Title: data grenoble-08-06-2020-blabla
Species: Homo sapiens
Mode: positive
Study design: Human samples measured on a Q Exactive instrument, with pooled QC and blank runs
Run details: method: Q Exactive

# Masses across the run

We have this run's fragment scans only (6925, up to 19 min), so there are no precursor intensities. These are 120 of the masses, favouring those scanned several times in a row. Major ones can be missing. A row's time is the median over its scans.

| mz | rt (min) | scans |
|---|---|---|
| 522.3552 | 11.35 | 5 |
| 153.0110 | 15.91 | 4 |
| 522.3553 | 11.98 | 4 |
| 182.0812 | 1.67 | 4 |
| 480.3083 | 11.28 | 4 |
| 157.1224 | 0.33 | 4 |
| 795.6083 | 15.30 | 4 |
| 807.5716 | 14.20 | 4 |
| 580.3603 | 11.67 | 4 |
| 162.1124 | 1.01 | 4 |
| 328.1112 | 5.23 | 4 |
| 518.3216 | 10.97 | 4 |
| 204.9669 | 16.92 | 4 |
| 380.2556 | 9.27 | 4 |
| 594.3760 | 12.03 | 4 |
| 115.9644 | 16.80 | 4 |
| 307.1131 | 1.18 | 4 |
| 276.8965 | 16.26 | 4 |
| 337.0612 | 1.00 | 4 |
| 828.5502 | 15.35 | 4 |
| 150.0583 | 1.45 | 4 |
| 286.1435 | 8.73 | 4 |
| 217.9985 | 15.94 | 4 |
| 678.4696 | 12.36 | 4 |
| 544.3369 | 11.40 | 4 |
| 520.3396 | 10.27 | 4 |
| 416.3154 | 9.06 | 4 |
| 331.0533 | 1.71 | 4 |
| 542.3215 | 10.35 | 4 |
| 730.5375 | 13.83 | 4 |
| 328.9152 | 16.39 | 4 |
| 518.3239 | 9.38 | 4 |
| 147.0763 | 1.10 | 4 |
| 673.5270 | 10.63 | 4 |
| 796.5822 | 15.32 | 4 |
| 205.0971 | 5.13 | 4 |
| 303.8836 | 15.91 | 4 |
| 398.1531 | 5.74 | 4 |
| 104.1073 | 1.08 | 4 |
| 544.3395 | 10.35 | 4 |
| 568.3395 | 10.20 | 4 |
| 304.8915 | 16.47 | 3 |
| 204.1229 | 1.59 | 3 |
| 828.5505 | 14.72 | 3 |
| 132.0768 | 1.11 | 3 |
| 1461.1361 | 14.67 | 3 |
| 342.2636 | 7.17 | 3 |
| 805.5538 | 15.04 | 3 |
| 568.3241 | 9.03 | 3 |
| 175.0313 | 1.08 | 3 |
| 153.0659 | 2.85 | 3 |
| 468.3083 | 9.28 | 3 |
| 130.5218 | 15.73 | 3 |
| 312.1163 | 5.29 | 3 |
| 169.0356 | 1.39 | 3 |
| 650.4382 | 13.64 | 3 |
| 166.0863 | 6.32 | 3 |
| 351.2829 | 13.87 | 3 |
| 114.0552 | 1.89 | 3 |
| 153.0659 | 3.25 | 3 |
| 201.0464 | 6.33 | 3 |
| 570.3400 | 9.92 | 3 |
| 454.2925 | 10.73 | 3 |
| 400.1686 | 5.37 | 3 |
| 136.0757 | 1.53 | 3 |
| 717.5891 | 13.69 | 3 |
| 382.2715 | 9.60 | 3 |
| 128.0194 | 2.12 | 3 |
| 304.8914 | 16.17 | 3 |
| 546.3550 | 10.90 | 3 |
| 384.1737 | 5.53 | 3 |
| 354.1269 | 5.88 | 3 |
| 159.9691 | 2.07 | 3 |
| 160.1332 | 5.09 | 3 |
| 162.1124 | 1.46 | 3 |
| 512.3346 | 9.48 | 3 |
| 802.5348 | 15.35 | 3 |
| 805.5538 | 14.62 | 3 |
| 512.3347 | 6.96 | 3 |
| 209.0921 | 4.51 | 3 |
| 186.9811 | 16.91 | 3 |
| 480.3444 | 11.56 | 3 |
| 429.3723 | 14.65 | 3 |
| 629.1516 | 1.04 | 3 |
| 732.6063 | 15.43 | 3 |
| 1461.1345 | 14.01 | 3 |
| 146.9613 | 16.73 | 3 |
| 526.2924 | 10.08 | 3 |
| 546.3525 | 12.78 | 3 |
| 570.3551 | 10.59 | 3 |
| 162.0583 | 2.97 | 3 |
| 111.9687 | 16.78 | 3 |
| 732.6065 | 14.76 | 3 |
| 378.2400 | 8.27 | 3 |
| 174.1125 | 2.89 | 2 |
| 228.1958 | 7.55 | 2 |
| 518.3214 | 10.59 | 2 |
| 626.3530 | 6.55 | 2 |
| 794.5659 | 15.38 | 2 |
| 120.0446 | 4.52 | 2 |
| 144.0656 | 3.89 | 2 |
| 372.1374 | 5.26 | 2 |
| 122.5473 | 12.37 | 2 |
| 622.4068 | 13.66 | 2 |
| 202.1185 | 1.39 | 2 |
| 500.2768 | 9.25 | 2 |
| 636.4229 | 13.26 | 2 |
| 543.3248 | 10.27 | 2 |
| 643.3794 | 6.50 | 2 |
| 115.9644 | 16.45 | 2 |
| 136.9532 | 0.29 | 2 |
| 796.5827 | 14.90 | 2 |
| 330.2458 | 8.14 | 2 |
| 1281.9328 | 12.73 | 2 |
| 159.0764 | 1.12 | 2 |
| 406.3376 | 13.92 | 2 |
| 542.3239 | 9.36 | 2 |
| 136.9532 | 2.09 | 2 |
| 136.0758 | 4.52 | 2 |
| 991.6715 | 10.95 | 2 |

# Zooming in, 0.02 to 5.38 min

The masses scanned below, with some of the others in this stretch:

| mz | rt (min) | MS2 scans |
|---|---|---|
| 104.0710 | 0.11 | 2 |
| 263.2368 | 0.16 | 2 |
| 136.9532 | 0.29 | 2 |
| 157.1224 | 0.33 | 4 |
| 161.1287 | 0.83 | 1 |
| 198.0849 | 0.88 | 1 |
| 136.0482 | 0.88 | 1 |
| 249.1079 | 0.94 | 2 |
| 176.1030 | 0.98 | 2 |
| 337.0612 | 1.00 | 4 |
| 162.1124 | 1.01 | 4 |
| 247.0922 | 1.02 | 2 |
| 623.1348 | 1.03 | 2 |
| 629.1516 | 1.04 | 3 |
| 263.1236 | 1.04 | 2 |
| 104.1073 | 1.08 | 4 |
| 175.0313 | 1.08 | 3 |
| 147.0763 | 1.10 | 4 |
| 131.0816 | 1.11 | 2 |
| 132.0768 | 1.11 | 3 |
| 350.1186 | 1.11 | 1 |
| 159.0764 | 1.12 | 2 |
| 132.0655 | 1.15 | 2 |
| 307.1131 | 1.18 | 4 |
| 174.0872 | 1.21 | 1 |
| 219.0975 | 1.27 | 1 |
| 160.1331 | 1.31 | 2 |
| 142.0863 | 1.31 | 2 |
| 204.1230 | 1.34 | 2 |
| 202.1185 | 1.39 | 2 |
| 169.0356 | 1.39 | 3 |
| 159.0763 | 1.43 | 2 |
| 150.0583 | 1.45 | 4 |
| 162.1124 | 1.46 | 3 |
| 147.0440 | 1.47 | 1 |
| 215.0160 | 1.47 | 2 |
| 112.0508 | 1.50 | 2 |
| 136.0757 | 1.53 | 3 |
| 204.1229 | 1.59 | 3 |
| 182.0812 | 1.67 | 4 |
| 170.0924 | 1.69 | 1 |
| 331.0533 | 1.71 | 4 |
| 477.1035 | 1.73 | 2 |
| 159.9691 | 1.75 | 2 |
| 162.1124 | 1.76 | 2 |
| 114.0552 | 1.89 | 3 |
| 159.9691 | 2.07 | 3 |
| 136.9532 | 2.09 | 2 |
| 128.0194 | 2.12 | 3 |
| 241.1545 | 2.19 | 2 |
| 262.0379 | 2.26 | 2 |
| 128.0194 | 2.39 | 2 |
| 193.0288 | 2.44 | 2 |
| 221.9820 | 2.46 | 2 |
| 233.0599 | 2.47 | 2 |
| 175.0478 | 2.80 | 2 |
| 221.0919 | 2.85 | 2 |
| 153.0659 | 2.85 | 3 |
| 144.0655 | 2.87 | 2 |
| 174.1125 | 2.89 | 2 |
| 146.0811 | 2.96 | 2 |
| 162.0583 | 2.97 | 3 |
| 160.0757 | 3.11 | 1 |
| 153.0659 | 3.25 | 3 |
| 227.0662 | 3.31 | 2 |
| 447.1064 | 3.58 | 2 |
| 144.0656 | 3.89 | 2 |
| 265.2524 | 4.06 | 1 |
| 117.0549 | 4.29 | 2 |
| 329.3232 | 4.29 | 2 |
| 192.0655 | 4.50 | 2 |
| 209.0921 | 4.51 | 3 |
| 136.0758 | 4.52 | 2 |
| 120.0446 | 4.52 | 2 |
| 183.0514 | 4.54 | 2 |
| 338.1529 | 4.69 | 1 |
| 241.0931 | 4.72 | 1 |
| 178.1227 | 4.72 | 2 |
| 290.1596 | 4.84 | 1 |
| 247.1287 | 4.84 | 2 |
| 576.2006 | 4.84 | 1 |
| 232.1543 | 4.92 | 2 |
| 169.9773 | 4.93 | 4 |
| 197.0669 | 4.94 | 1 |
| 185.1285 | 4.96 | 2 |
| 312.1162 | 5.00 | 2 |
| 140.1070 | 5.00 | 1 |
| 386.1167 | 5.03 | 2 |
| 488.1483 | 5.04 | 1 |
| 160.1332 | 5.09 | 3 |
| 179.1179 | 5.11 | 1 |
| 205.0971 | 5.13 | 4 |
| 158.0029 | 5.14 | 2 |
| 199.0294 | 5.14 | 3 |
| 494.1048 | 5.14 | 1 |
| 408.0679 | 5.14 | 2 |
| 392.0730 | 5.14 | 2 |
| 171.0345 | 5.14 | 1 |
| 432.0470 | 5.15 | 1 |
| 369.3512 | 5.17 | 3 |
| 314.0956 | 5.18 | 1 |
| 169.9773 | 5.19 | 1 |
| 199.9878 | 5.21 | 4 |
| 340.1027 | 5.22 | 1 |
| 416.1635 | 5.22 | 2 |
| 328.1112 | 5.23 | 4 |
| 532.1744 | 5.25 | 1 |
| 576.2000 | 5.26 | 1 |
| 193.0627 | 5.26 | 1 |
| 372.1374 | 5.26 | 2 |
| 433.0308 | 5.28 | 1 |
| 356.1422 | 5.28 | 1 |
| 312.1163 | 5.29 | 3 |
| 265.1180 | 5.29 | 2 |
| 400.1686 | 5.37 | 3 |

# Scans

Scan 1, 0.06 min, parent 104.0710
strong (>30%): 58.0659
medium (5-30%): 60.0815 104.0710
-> Ion C4H10NO2+, likely [M+H]+ of C4H9NO2; structure open. Class: Carboxylic acids and derivatives.
Fragment ions:
  58.0659: C3H8N+ loss of CH2O2
  60.0815: C3H10N+ loss of CO2
  104.0710: C4H10NO2+ (precursor)
Candidates for C4H9NO2 [M+H]+, with the chance of each:
  14% 2-aminobutyric acid, CCC(N)C(=O)O
  4% Dimethylglycine, CN(C)CC(=O)O
  3% N-Ethylglycine, CCNCC(=O)O
  79% not listed

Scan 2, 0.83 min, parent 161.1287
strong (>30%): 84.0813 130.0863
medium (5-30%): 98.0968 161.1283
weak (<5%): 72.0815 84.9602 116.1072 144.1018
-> Neutral formula C7H16N2O2 ([M+H]+); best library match N-Methyllysine, SMILES CNCCCCC(N)C(=O)O. (Organic acids and derivatives > Carboxylic acids and derivatives).
Fragment ions:
  84.0813: C5H10N+ loss of C2H7NO2
  98.0968: C6H12N+ loss of CH5NO2
  116.1072: C6H14NO+ loss of CH3NO
  130.0863: C6H12NO2+ loss of CH5N
  144.1018: C7H14NO2+ loss of NH3
  161.1283: C7H17N2O2+ (precursor)

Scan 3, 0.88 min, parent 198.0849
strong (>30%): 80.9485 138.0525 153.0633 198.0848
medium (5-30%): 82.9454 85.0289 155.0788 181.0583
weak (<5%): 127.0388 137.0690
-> Best structure, with high confidence: Citrulline, NC(=O)NCCCC(N)C(=O)O (C6H13N3O3, [M+Na]+). Class: Carboxylic acids and derivatives.
Fragment ions:
  85.0289: C4H5O2+ loss of C2H8N3NaO
  137.0690: C5H10N2NaO+ loss of CH3NO2
  138.0525: C5H9NNaO2+ loss of CH4N2O
  153.0633: C5H10N2NaO2+ loss of CH3NO
  155.0788: C5H12N2NaO2+ loss of HNCO
  181.0583: C6H10N2NaO3+ loss of NH3
  198.0848: C6H13N3NaO3+ (precursor)
Candidates for C6H13N3O3 [M+Na]+, with the chance of each:
  94% Citrulline, NC(=O)NCCCC(N)C(=O)O
  6% not listed

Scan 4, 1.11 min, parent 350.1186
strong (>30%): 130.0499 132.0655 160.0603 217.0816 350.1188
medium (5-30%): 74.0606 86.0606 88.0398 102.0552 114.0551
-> Ion C12H20N3O9+, likely [M+H]+ of C12H19N3O9; structure open. Class: Carboxylic acids and derivatives.
Fragment ions:
  74.0606: C3H8NO+
  86.0606: C4H8NO+
  88.0398: C3H6NO2+
  102.0552: C4H8NO2+
  114.0551: C5H8NO2+
  130.0499: C5H8NO3+
  132.0655: C5H10NO3+
  160.0603: C6H10NO4+ loss of C6H10N2O5
  217.0816: C8H13N2O5+ loss of C4H7NO4
  350.1188: C12H20N3O9+ (precursor)
Candidates for C12H19N3O9 [M+H]+, with the chance of each:
  22% O=C(O)CNC(=O)CN(CCN(CC(=O)O)CC(=O)O)CC(=O)O (in silico)
  78% not listed

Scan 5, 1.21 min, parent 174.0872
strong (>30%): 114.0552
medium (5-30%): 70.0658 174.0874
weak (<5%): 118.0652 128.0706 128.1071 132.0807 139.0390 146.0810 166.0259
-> Composition C6H12N3O3+; not identified further.
Fragment ions:
  70.0658: C4H8N+ loss of C2H4N2O3
  114.0552: C5H8NO2+ loss of CH4N2O
  174.0874: C6H12N3O3+ (precursor)
Candidates for C6H11N3O3 [M+H]+, with the chance of each:
  41% 2-oxoarginine, N=C(N)NCCCC(=O)C(=O)O
  59% not listed

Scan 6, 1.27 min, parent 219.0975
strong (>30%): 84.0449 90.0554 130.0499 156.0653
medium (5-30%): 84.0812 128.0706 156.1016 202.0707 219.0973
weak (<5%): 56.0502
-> Gamma-Glutamylalanine, C8H14N2O5, [M+H]+, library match (level 2). SMILES O=C(CCC(N)C(=O)O)NC(C)C(=O)O. Belongs to Organic acids and derivatives > Carboxylic acids and derivatives.
Fragment ions:
  56.0502: C3H6N+ loss of C5H9NO5
  84.0449: C4H6NO+ loss of C4H9NO4
  90.0554: C3H8NO2+ loss of C5H7NO3
  128.0706: C6H10NO2+ loss of C2H5NO3
  130.0499: C5H8NO3+ loss of C3H7NO2
  156.0653: C7H10NO3+ loss of CH5NO2
  202.0707: C8H12NO5+ loss of NH3
  219.0973: C8H15N2O5+ (precursor)

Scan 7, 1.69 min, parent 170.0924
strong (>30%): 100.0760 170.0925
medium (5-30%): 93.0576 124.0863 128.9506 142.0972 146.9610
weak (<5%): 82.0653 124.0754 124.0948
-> Composition C7H12N3O2+; not identified further.
Fragment ions:
  82.0653: C5H8N+ loss of C2H4N2O2
  100.0760: C5H10NO+ loss of C2H2N2O
  142.0972: C6H12N3O+ loss of CO
  170.0925: C7H12N3O2+ (precursor)

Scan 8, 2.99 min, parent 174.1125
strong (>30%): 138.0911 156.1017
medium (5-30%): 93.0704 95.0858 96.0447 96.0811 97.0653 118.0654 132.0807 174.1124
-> Composition C8H16NO3+; not identified further.
Fragment ions:
  93.0704: C7H9+
  95.0858: C7H11+ loss of CH5NO3
  96.0447: C5H6NO+
  96.0811: C6H10N+ loss of C2H6O3
  97.0653: C6H9O+ loss of C2H7NO2
  138.0911: C8H12NO+ loss of 2 H2O
  156.1017: C8H14NO2+ loss of H2O
  174.1124: C8H16NO3+ (precursor)

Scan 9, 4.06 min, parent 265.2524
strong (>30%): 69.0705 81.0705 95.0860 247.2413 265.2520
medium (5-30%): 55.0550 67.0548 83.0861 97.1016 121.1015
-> Composition C18H33O+; not identified further. Class: Fatty Acyls.
Fragment ions:
  55.0550: C4H7+
  67.0548: C5H7+ loss of C13H26O
  69.0705: C5H9+ loss of C13H24O
  81.0705: C6H9+ loss of C12H24O
  83.0861: C6H11+ loss of C12H22O
  95.0860: C7H11+ loss of C11H22O
  97.1016: C7H13+ loss of C11H20O
  121.1015: C9H13+ loss of C9H20O
  265.2520: C18H33O+ (precursor)

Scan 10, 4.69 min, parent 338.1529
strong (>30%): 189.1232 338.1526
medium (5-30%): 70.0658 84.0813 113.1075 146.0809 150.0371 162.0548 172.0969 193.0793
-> Ion C16H24N3O3S+, likely [M+H]+ of C16H23N3O3S; structure open.
Fragment ions:
  70.0658: C4H8N+
  84.0813: C5H10N+
  113.1075: C6H13N2+
  146.0809: C6H12NO3+ loss of C10H12N2S
  150.0371: C8H8NS+ loss of C8H16N2O3
  162.0548: C9H8NO2+ loss of C7H16N2OS
  172.0969: C8H14NO3+ loss of C8H10N2S
  189.1232: C8H17N2O3+ loss of C8H7NS
  193.0793: C10H13N2S+ loss of C6H11NO3
  338.1526: C16H24N3O3S+ (precursor)

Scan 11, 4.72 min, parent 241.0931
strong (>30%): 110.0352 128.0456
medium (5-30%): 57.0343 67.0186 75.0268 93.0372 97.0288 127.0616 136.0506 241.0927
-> Composition C9H13N4O4+; not identified further.
Fragment ions:
  57.0343: C3H5O+ loss of C6H8N4O3
  67.0186: C4H3O+ loss of C5H10N4O3
  97.0288: C5H5O2+ loss of C4H8N4O2
  110.0352: C4H4N3O+ loss of C5H9NO3
  127.0616: C4H7N4O+ loss of C5H6O3
  128.0456: C4H6N3O2+ loss of C5H7NO2
  136.0506: C6H6N3O+ loss of C3H7NO3
  241.0927: C9H13N4O4+ (precursor)

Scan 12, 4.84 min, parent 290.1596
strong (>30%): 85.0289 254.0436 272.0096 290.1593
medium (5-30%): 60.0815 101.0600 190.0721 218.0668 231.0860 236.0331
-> [M+H]+ of CAR 6:1;O2, C13H23NO6 (rule-based lipid annotation).
Fragment ions:
  60.0815: C3H10N+
  85.0289: C4H5O2+
  101.0600: C5H9O2+ loss of C8H15NO4
  190.0721: C7H12NO5+ loss of C6H12O
  218.0668: C8H12NO6+ loss of C5H12
  290.1593: C13H24NO6+ (precursor)

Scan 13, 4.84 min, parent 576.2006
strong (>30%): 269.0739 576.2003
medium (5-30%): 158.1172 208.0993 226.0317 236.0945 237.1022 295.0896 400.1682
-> Ion C27H34N3O9S+, likely [M+H]+ of C27H33N3O9S; structure open.

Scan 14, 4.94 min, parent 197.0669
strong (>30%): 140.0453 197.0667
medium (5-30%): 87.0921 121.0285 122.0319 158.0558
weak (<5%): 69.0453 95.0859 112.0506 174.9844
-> Ion C7H9N4O3+, likely [M+H]+ of C7H8N4O3; structure open. Class: Imidazopyrimidines.
Fragment ions:
  69.0453: C3H5N2+ loss of C4H4N2O3
  112.0506: C4H6N3O+ loss of C3H3NO2
  140.0453: C5H6N3O2+ loss of C2H3NO
  158.0558: C5H8N3O3+ loss of C2HN
  197.0667: C7H9N4O3+ (precursor)
Candidates for C7H8N4O3 [M+H]+, with the chance of each:
  26% 1,7-dimethyluric acid, Cn1c(=O)[nH]c2[nH]c(=O)n(C)c2c1=O
  5% 1,9-dimethyluric acid, Cn1c(=O)[nH]c2c([nH]c(=O)n2C)c1=O
  4% 1,3-dimethyluric acid, Cn1c(=O)c2[nH]c(=O)[nH]c2n(C)c1=O
  65% not listed

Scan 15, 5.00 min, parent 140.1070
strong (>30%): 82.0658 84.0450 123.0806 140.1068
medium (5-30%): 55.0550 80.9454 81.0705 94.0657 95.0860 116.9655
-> Composition C8H14NO+; not identified further.
Fragment ions:
  55.0550: C4H7+ loss of C4H7NO
  81.0705: C6H9+ loss of C2H5NO
  82.0658: C5H8N+ loss of C3H6O
  84.0450: C4H6NO+ loss of C4H8
  94.0657: C6H8N+ loss of C2H6O
  95.0860: C7H11+ loss of CH3NO
  123.0806: C8H11O+ loss of NH3
  140.1068: C8H14NO+ (precursor)

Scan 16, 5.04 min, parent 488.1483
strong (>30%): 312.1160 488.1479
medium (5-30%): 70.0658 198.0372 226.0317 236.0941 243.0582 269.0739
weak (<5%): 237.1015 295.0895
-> Ion C23H26N3O7S+, likely [M+H]+ of C23H25N3O7S; structure open. Class: Benzothiazepines.
Fragment ions:
  70.0658: C4H8N+
  312.1160: C22H16O2+•
  488.1479: C23H26N3O7S+ (precursor)
Candidates for C23H25N3O7S [M+H]+, with the chance of each:
  23% O=C(O)C1OC(Oc2ccc3c(c2)Sc2ccccc2C(N2CCNCC2)=N3)C(O)C(O)C1O (in silico)
  77% not listed

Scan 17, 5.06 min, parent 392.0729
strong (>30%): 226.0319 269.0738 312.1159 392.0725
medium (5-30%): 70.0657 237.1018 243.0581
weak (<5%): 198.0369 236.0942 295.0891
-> Ion C17H18N3O4S2+, likely [M+H]+ of C17H17N3O4S2; structure open.

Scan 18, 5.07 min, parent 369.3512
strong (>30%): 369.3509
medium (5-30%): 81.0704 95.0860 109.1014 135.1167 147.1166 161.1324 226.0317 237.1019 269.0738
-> Small ions: 109.1014 C8H13+, 95.0860 C7H11+, 81.0704 C6H9+. No confident formula. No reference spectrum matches.

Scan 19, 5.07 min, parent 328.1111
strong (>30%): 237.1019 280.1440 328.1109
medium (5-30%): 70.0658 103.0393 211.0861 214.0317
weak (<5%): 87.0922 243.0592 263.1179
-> Ion C17H18N3O2S+, likely [M+H]+ of C17H17N3O2S; structure open.

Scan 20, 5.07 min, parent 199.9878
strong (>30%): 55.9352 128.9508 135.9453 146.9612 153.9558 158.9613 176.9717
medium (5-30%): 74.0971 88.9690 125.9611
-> Reads as inorganic or metal-containing ion.

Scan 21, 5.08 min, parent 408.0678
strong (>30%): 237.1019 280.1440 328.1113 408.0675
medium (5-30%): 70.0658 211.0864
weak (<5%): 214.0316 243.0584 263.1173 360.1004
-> Precursor loses SO3 to 328.1113. Small ions: 70.0658 C4H8N+. No confident formula. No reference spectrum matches.

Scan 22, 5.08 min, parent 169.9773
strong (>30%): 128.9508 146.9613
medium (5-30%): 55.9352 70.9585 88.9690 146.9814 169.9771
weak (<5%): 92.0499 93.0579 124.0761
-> Reads as inorganic or metal-containing ion.

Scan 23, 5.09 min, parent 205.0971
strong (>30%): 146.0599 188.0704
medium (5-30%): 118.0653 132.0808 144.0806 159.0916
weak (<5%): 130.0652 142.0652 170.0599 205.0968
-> Likely Tryptophan, NC(Cc1c[nH]c2ccccc12)C(=O)O (C11H12N2O2, [M+H]+). Class: Indoles and derivatives.
Fragment ions:
  118.0653: C8H8N+ (*c1c[nH]c2ccccc12)
  132.0808: C9H10N+ (*Cc1c[nH]c2ccccc12)
  144.0806: C10H10N+ loss of CH3NO2
  146.0599: C9H8NO+ loss of C2H5NO
  159.0916: C10H11N2+ tryptophan immonium
  170.0599: C11H8NO+ loss of H2O + NH3
  188.0704: C11H10NO2+ loss of NH3
  205.0968: C11H13N2O2+ (precursor)
Candidates for C11H12N2O2 [M+H]+, with the chance of each:
  84% Tryptophan, NC(Cc1c[nH]c2ccccc12)C(=O)O
  16% not listed

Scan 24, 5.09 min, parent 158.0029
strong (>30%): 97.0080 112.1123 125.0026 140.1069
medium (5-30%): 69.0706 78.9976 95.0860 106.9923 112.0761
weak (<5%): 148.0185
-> No confident formula. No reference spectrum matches.

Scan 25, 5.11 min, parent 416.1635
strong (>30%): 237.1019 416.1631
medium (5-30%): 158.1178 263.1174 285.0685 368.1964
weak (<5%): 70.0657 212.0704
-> Composition C21H26N3O4S+; not identified further.

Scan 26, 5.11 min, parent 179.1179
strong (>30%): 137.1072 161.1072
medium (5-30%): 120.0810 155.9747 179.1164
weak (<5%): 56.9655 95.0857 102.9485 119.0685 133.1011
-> Composition C10H15N2O+; not identified further. Class: Benzene and substituted derivatives.
Fragment ions:
  120.0810: C8H10N+ loss of C2H5NO
  137.1072: C8H13N2+ loss of C2H2O
  161.1072: C10H13N2+ loss of H2O
  179.1164: C10H15N2O+ (precursor)

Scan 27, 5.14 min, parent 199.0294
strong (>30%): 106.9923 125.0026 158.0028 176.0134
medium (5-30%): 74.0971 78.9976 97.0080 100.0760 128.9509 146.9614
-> No confident formula. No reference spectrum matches.

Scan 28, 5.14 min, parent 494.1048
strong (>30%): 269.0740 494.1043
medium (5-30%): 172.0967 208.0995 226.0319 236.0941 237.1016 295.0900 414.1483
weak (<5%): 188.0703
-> Ion C21H24N3O7S2+, likely [M+H]+ of C21H23N3O7S2; structure open.

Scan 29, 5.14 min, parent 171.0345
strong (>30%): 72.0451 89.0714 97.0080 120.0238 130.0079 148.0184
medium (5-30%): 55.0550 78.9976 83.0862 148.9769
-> No confident formula. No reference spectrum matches.

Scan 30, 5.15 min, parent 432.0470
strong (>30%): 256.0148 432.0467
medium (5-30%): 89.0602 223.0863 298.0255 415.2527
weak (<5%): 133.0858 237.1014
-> Ion formula probably C15H16Cl2N5O6+.
Fragment ions:
  89.0602: C4H9O2+
  256.0148: C8H12Cl2NO4+ loss of C7H4N4O2
  432.0467: C15H16Cl2N5O6+ (precursor)
Candidates for C15H15Cl2N5O6 [M+H]+, with the chance of each:
  42% Nc1nnc(-c2cccc(Cl)c2Cl)c(NC2OC(C(=O)O)C(O)C(O)C2O)n1
  4% Nc1nc(NC2OC(C(=O)O)C(O)C(O)C2O)nnc1-c1cccc(Cl)c1Cl
  54% not listed

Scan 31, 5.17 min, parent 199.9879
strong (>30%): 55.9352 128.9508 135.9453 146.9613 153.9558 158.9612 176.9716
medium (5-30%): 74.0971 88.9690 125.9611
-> Reads as inorganic or metal-containing ion.

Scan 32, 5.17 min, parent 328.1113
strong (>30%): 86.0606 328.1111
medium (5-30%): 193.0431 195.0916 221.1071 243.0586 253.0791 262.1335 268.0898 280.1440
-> Ion C17H18N3O2S+, likely [M+H]+ of C17H17N3O2S; structure open.
Fragment ions:
  86.0606: C4H8NO+
  193.0431: C9H9N2OS+ loss of C8H9NO
  195.0916: C13H11N2+ loss of C4H7NO2S
  221.1071: C15H13N2+ loss of C2H5NO2S
  243.0586: C13H11N2OS+ loss of C4H7NO
  328.1111: C17H18N3O2S+ (precursor)
Candidates for C17H17N3O2S [M+H]+, with the chance of each:
  16% CC(=O)NCCN=C1Nc2ccccc2S(=O)c2ccccc21 (in silico)
  84% not listed

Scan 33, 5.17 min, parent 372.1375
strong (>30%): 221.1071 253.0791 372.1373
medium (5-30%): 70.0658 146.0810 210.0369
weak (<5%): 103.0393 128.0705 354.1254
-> Ion C19H22N3O3S+, likely [M+H]+ of C19H21N3O3S; structure open.

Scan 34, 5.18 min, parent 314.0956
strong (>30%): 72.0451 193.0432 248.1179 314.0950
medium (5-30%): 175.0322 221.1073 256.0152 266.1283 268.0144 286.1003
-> Ion formula probably C16H16N3O2S+.
Fragment ions:
  72.0451: C3H6NO+
  175.0322: C9H7N2S+ loss of C7H9NO2
  193.0432: C9H9N2OS+ loss of C7H7NO
  221.1073: C15H13N2+ loss of CH3NO2S
  314.0950: C16H16N3O2S+ (precursor)

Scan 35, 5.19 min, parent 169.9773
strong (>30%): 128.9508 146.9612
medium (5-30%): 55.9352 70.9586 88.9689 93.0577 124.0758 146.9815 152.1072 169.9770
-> Reads as inorganic or metal-containing ion.

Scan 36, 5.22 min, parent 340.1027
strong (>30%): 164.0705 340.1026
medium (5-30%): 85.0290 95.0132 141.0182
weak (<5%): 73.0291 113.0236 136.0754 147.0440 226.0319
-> Ion C15H18NO8+, likely [M+H]+ of C15H17NO8; structure open. Class: Organooxygen compounds.
Fragment ions:
  73.0291: C3H5O2+
  85.0290: C4H5O2+
  95.0132: C5H3O2+
  141.0182: C6H5O4+ loss of C9H13NO4
  164.0705: C9H10NO2+ loss of C6H8O6
  340.1026: C15H18NO8+ (precursor)
Candidates for C15H17NO8 [M+H]+, with the chance of each:
  29% O=C1CCc2cc(OC3OC(C(=O)O)C(O)C(O)C3O)ccc2N1
  4% C=CC(=O)Nc1ccc(OC2OC(C(=O)O)C(O)C(O)C2O)cc1
  4% 5-Hydroxy-6-methoxyindole glucuronide, COc1cc2[nH]ccc2cc1OC1OC(C(=O)O)C(O)C(O)C1O
  63% not listed

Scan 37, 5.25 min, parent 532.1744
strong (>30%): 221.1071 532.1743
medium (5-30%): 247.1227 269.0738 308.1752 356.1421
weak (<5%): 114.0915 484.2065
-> Ion C25H30N3O8S+, likely [M+H]+ of C25H29N3O8S; structure open. Class: Benzothiazepines.
Fragment ions:
  114.0915: C6H12NO+
  221.1071: C15H13N2+
  532.1743: C25H30N3O8S+ (precursor)
Candidates for C25H29N3O8S [M+H]+, with the chance of each:
  13% O=C(O)C1OC(OCCN2CCN(C3=Nc4ccccc4[S+]([O-])c4ccccc43)CC2)C(O)C(O)C1O (in silico)
  87% not listed

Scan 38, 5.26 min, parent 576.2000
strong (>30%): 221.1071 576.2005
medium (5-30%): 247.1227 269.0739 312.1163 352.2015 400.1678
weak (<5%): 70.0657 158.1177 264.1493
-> Ion C27H34N3O9S+, likely [M+H]+ of C27H33N3O9S; structure open. Class: Benzothiazepines.
Fragment ions:
  158.1177: C8H16NO2+
  221.1071: C15H13N2+
  352.2015: C18H28N2O5+•
  576.2005: C27H34N3O9S+ (precursor)

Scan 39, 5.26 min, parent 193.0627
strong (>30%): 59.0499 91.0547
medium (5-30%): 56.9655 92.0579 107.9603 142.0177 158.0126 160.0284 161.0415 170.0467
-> Small ions: 91.0547 C7H7+. Possible markers: 91.0547 (benzyl or tropylium). No confident formula. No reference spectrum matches.

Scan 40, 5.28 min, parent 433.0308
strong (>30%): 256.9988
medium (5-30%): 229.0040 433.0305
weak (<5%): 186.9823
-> Ion C15H15Cl2N4O7+, likely [M+H]+ of C15H14Cl2N4O7; structure open.
Fragment ions:
  186.9823: C7H5Cl2N2+
  256.9988: C8H11Cl2O5+ loss of C7H4N4O2
  433.0305: C15H15Cl2N4O7+ (precursor)
Candidates for C15H14Cl2N4O7 [M+H]+, with the chance of each:
  46% Nc1nc(=O)c(-c2cccc(Cl)c2Cl)nn1C1OC(C(=O)O)C(O)C(O)C1O
  6% Nc1nnc(-c2cccc(Cl)c2Cl)c(=O)n1C1OC(C(=O)O)C(O)C(O)C1O (in silico)
  48% not listed

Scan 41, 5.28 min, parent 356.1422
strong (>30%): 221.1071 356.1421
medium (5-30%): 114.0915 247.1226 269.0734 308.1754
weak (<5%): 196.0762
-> Ion C19H22N3O2S+, likely [M+H]+ of C19H21N3O2S; structure open. Class: Benzothiazepines.
Fragment ions:
  114.0915: C6H12NO+
  221.1071: C15H13N2+ loss of C4H9NO2S
  356.1421: C19H22N3O2S+ (precursor)
Candidates for C19H21N3O2S [M+H]+, with the chance of each:
  22% O=S1c2ccccc2N=C(N2CCN(CCO)CC2)c2ccccc21 (in silico)
  78% not listed

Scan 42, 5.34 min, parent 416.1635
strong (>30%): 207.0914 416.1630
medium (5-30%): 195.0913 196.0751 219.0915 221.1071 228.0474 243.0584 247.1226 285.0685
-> Ion C21H26N3O4S+, likely [M+H]+ of C21H25N3O4S; structure open. Class: Benzothiazepines.
Fragment ions:
  196.0751: C5H14N3O3S+
  207.0914: C14H11N2+
  219.0915: C15H11N2+ loss of C6H15NO4S
  221.1071: C15H13N2+ loss of C6H13NO4S
  416.1630: C21H26N3O4S+ (precursor)
Candidates for C21H25N3O4S [M+H]+, with the chance of each:
  15% O=S1(=O)c2ccccc2N=C(N2CCN(CCOCCO)CC2)c2ccccc21
  13% O=S1c2ccccc2N=C(N2CC[N+]([O-])(CCOCCO)CC2)c2ccccc21 (in silico)
  72% not listed

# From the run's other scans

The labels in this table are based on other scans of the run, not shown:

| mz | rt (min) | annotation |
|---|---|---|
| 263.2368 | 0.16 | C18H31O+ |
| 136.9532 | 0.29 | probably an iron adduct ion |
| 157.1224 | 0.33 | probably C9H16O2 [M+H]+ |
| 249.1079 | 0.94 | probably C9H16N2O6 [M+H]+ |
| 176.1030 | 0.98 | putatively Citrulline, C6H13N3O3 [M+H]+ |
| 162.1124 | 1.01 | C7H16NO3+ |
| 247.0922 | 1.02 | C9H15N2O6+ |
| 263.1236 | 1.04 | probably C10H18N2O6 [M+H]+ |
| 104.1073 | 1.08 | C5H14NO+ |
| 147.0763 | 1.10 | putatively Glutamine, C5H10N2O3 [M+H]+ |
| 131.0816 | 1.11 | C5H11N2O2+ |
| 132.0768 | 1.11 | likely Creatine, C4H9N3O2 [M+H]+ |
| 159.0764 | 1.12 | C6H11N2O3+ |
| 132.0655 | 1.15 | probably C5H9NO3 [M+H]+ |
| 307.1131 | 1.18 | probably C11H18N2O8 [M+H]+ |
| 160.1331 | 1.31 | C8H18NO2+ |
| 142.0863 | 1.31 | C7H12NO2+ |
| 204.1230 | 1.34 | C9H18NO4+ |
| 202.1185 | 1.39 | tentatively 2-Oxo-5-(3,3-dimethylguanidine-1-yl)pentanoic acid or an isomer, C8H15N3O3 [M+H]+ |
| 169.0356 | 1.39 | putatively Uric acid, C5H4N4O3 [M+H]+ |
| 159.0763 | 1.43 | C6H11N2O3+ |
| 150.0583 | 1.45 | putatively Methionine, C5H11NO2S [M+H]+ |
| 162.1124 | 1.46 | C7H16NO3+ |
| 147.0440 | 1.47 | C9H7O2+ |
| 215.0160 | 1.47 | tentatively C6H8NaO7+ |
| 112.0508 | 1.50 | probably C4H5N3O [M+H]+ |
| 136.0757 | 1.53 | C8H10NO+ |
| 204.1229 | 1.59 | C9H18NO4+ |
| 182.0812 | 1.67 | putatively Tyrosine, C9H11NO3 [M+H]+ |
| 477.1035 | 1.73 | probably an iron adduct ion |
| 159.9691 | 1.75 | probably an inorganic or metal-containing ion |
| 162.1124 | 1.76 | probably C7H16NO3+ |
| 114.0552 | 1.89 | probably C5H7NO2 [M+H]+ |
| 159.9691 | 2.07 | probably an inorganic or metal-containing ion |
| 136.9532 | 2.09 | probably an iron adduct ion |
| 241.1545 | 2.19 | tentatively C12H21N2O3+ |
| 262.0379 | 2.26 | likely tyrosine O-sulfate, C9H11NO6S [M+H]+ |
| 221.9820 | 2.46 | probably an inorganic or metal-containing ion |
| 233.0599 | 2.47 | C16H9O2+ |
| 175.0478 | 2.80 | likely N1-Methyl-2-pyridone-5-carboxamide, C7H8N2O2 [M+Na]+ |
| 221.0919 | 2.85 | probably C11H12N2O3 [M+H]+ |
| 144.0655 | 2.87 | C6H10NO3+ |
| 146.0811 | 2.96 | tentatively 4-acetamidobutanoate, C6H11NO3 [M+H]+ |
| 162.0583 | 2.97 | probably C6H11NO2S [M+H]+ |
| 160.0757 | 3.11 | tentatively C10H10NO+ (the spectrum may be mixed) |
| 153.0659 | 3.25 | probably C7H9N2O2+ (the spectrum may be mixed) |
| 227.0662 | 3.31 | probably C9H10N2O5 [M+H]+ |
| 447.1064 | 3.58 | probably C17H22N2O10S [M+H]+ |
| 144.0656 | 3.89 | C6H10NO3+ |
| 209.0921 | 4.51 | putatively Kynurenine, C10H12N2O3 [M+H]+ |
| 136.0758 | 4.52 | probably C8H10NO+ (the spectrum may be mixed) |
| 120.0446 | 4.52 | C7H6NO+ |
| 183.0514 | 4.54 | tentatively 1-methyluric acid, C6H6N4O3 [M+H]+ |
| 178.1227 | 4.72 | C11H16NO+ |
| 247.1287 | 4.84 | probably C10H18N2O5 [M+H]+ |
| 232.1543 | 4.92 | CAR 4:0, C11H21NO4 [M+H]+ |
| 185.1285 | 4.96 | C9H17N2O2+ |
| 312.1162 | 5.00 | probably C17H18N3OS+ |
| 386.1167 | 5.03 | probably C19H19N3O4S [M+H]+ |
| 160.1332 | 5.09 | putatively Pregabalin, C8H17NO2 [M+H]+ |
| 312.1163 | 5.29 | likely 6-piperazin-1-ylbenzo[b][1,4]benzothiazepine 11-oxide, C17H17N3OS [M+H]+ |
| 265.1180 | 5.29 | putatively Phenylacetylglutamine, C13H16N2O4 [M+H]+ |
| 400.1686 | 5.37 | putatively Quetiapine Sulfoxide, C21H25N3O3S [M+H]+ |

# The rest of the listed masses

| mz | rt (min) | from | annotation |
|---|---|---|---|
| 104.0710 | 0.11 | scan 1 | probably C4H9NO2 [M+H]+ |
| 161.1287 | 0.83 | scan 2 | putatively N-Methyllysine, C7H16N2O2 [M+H]+ |
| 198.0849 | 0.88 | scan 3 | Citrulline, C6H13N3O3 [M+Na]+ |
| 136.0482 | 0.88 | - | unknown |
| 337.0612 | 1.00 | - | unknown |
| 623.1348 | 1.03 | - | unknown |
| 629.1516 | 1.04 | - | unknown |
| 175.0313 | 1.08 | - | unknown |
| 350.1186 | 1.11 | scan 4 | probably C12H19N3O9 [M+H]+ |
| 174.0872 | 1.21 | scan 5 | C6H12N3O3+ |
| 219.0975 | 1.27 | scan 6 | putatively Gamma-Glutamylalanine, C8H14N2O5 [M+H]+ |
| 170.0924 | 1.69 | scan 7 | C7H12N3O2+ |
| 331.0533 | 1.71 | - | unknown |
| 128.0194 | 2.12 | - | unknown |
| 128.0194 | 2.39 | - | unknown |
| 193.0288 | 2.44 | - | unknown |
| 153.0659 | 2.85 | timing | probably [M+H]+ of the molecule that gives 175.0478 (likely N1-Methyl-2-pyridone-5-carboxamide) |
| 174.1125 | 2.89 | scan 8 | C8H16NO3+ |
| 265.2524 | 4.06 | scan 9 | C18H33O+ |
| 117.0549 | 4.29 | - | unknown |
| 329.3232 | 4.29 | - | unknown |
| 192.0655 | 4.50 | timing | probably [M+H-NH3]+ of the molecule that gives 209.0921 (putatively Kynurenine) |
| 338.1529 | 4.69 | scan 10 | probably C16H23N3O3S [M+H]+ |
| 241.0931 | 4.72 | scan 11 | C9H13N4O4+ |
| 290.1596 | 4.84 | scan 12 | CAR 6:1;O2, C13H23NO6 [M+H]+ |
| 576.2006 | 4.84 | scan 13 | probably C27H33N3O9S [M+H]+ |
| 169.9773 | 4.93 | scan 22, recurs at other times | probably an inorganic or metal-containing ion (perhaps background, or a peak's tail) |
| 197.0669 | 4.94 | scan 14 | probably C7H8N4O3 [M+H]+ |
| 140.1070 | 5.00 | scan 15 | C8H14NO+ |
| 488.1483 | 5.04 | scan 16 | probably C23H25N3O7S [M+H]+ |
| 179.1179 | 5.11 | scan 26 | C10H15N2O+ |
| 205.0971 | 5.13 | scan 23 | likely Tryptophan, C11H12N2O2 [M+H]+ |
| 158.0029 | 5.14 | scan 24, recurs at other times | unknown (perhaps background, or a peak's tail) |
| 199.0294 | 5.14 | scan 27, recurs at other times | unknown (perhaps background, or a peak's tail) |
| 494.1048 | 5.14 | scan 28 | probably C21H23N3O7S2 [M+H]+ |
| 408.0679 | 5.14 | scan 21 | unknown |
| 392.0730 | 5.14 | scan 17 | probably C17H17N3O4S2 [M+H]+ |
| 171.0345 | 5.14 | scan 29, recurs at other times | unknown (perhaps background, or a peak's tail) |
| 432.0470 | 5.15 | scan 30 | tentatively C15H16Cl2N5O6+ |
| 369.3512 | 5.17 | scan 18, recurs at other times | unknown (perhaps background, or a peak's tail) |
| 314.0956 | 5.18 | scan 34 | tentatively C16H16N3O2S+ |
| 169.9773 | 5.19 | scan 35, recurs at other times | probably an inorganic or metal-containing ion (perhaps background, or a peak's tail) |
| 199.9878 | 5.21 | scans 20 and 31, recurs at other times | probably an inorganic or metal-containing ion (perhaps background, or a peak's tail) |
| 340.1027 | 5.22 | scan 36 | probably C15H17NO8 [M+H]+ |
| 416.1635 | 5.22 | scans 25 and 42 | probably C21H25N3O4S [M+H]+ |
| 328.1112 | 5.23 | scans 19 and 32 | probably C17H17N3O2S [M+H]+ |
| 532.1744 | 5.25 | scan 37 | probably C25H29N3O8S [M+H]+ |
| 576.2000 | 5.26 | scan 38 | probably C27H33N3O9S [M+H]+ |
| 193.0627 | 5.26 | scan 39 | unknown |
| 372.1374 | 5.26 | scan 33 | probably C19H21N3O3S [M+H]+ |
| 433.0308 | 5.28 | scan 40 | probably C15H14Cl2N4O7 [M+H]+ |
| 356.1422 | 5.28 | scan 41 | probably C19H21N3O2S [M+H]+ |

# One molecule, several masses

- At 2.80 min, 2 masses probably come from one molecule, likely N1-Methyl-2-pyridone-5-carboxamide (C7H8N2O2): 175.0478 [M+Na]+ and 153.0659 [M+H]+.
- At 4.51 min, 2 masses probably come from one molecule, putatively Kynurenine (C10H12N2O3): 209.0921 [M+H]+ and 192.0655 [M+H-NH3]+.